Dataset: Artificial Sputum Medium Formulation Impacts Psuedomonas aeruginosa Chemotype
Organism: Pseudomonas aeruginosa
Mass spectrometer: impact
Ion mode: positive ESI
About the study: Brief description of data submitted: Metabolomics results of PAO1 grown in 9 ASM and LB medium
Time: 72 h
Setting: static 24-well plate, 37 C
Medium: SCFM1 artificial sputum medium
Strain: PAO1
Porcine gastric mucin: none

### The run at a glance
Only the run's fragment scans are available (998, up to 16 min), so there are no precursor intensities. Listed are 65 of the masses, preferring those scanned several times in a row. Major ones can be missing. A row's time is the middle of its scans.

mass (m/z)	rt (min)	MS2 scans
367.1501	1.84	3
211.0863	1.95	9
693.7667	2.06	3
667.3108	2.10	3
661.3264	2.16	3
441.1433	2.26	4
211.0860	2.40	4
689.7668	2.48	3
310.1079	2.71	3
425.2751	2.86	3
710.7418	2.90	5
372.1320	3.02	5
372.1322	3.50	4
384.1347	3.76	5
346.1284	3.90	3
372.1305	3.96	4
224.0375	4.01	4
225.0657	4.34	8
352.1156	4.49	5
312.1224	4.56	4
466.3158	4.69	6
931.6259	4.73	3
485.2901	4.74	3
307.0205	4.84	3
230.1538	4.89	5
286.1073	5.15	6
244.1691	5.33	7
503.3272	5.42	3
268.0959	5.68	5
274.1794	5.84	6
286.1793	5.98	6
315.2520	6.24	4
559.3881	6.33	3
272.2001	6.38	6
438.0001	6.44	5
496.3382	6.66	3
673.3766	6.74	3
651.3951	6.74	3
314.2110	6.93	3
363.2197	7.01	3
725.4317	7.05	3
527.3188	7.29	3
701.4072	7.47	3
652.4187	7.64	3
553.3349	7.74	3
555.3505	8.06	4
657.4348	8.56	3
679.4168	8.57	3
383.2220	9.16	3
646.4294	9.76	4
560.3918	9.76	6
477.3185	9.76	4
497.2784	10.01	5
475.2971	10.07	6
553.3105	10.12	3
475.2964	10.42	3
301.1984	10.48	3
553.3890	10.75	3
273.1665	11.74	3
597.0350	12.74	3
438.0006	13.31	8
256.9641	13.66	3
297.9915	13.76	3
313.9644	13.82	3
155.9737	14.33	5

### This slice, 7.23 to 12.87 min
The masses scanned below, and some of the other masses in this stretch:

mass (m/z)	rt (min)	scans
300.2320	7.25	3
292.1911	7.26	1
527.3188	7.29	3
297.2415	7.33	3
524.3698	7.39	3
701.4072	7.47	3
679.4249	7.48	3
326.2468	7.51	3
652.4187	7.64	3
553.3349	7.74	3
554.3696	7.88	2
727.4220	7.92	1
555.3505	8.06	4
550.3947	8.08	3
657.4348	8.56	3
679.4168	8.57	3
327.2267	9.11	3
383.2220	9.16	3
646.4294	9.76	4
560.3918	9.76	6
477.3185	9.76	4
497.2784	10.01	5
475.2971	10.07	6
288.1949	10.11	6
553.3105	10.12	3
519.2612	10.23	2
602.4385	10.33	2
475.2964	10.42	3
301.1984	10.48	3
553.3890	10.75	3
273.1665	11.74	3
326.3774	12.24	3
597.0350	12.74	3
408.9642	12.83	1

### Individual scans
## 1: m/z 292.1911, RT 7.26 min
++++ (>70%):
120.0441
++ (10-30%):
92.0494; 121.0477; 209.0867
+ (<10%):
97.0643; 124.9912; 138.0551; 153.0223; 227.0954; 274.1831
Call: C17H26NO3+; most likely C17H25NO3 as [M+H]+. No structure assigned. A better scan would help confirm this. Confidence 0.72.
Peaks:
- 138.0551 = C7H8NO2+
- 120.0441 = C7H6NO+
- 97.0643 = C6H9O+
- 92.0494 = C6H6N+
Structure candidates for C17H25NO3 [M+H]+, most likely first:
- 0.25 2-(decanoylamino)benzoic acid, CCCCCCCCCC(=O)Nc1ccccc1C(=O)O
- 0.75 other

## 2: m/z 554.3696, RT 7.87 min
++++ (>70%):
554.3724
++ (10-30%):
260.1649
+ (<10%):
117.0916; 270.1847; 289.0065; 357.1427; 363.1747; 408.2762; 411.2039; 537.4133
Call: Unknown.

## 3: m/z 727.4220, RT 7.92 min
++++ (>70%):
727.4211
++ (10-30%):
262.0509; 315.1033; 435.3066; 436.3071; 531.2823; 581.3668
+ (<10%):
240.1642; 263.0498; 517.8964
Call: C36H64NaO13+; most likely C36H64O13 as [M+Na]+. No structure assigned. A better scan would help confirm this. Confidence 0.83.
Peaks:
- 727.4211 = C36H64NaO13+ (precursor)
- 581.3668 = C32H53O9+
- 315.1033 = C12H20NaO8+
- 263.0498 = C11H12NaO6+

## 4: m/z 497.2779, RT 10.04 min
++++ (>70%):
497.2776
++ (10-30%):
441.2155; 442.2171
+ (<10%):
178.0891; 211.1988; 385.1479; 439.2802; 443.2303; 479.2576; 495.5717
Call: Tentative composition C24H41N4O5S+. A better scan would help confirm this.

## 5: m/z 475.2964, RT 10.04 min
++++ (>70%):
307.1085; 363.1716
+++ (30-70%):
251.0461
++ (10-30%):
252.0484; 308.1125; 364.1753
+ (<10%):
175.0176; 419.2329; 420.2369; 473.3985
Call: C28H44O4P+; most likely C28H43O4P as [M+H]+. No structure assigned. Confidence 0.90.
Peaks:
- 419.2329 = C24H36O4P+ (loss of C4H8)
- 363.1716 = C20H28O4P+
- 307.1085 = C16H20O4P+

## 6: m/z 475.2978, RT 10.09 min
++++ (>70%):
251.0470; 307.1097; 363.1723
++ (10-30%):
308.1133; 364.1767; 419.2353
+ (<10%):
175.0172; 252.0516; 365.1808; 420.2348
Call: C28H44O4P+; most likely C28H43O4P as [M+H]+. No structure assigned.

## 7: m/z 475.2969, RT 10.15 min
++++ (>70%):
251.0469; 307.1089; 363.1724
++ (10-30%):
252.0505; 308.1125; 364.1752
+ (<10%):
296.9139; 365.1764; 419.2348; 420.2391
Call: C28H44O4P+; most likely C28H43O4P as [M+H]+. No structure assigned.

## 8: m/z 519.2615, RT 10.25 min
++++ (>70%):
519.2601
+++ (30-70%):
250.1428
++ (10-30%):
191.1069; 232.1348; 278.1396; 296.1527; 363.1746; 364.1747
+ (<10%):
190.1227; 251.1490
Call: No confident match or formula.

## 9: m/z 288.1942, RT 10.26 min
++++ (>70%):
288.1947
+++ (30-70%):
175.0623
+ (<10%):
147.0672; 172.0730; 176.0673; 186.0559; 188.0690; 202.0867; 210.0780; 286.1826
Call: Ion formula C18H26NO2+; adduct and structure open. A better scan would help confirm this. Confidence 0.94.
Peaks:
- 288.1947 = C18H26NO2+ (precursor)
- 188.0690 = C11H10NO2+
- 175.0623 = C10H9NO2+•

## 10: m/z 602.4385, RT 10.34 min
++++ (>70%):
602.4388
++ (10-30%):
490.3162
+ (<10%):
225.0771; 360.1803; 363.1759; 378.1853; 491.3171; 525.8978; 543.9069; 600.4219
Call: Tentative composition C34H61NNaO6+. A better scan would help confirm this.

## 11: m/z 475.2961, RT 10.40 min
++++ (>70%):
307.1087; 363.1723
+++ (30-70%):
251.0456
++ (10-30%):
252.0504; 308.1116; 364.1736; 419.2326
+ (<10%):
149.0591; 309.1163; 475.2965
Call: C28H44O4P+; most likely C28H43O4P as [M+H]+. No structure assigned. Confidence 0.88. Likely class: Organic phosphoric acids and derivatives.
Peaks:
- 475.2965 = C28H44O4P+ (precursor)
- 419.2326 = C24H36O4P+ (loss of C4H8)
- 363.1723 = C20H28O4P+
- 307.1087 = C16H20O4P+
- 251.0456 = C12H12O4P+

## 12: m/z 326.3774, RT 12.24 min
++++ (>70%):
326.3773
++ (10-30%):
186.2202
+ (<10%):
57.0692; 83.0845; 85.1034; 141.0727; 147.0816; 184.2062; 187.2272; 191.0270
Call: [M]+ of C22H48N; probably Didecyl-dimethylammonium, CCCCCCCCCC[N+](C)(C)CCCCCCCCCC or a near isomer. Confidence 0.84. Likely class: Organonitrogen compounds. A better scan would help confirm this.
Peaks:
- 326.3773 = C22H48N+ (precursor)
- 186.2202 = C12H28N+
- 83.0845 = C6H11+
- 57.0692 = C4H9+

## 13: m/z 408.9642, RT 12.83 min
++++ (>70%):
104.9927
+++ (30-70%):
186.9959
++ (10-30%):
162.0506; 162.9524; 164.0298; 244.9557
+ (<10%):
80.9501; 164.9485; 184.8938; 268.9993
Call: Reads as salt cluster ion (C8H12O8ClNa6+). Confidence 0.94.

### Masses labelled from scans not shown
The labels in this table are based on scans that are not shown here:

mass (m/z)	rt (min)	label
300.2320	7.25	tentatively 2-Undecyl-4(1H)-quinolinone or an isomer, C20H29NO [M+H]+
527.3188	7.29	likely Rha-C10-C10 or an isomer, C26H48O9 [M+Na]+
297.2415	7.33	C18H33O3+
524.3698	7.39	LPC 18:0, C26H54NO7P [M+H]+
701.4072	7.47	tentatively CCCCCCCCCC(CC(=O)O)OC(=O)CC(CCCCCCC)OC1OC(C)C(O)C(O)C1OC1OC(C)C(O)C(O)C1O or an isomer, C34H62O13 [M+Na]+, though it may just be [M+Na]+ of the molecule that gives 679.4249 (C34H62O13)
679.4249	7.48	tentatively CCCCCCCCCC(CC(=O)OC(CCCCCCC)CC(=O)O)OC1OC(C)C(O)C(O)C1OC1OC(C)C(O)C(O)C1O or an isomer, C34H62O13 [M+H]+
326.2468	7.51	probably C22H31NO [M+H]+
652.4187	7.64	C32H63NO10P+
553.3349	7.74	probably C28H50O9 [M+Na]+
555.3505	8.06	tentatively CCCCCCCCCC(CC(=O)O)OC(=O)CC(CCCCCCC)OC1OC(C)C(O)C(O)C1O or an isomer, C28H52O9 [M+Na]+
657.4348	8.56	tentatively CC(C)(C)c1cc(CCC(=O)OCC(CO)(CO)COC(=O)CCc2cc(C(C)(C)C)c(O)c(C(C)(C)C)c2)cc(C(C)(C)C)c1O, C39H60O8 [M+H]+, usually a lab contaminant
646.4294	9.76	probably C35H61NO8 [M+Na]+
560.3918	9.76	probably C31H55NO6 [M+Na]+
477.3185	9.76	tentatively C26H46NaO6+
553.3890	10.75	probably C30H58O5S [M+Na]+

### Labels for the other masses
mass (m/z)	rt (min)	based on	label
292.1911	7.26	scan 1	probably C17H25NO3 [M+H]+
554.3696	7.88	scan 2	unknown
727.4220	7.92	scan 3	probably C36H64O13 [M+Na]+
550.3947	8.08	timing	probably [M+NH4]+ of the molecule that gives 555.3505 (C28H52O9)
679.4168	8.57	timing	probably [M+Na]+ of the molecule that gives 657.4348 (C39H60O8), usually a lab contaminant
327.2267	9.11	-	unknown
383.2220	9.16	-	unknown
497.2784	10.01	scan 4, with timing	tentatively C24H41N4O5S+, though it may just be [M+Na]+ of the molecule that gives 475.2971 (C28H43O4P)
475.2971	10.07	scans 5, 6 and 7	probably C28H43O4P [M+H]+
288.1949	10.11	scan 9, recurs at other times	probably C18H26NO2+ (perhaps background, or a peak's tail)
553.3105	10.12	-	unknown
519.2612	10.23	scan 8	unknown
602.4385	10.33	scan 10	tentatively C34H61NNaO6+
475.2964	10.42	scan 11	probably C28H43O4P [M+H]+
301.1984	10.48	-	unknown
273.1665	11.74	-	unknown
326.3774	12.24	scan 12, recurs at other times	likely Didecyl-dimethylammonium or an isomer, C22H48N [M]+, usually a lab contaminant (perhaps background, or a peak's tail)
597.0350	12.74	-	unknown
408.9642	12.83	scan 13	probably a salt cluster ion

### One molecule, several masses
- At 8.06 min, 2 masses probably come from one molecule, tentatively CCCCCCCCCC(CC(=O)O)OC(=O)CC(CCCCCCC)OC1OC(C)C(O)C(O)C1O or an isomer (C28H52O9): 555.3505 [M+Na]+ and 550.3947 [M+NH4]+.
- At 8.56 min, 2 masses probably come from one molecule, tentatively CC(C)(C)c1cc(CCC(=O)OCC(CO)(CO)COC(=O)CCc2cc(C(C)(C)C)c(O)c(C(C)(C)C)c2)cc(C(C)(C)C)c1O (C39H60O8), usually a lab contaminant: 657.4348 [M+H]+ and 679.4168 [M+Na]+.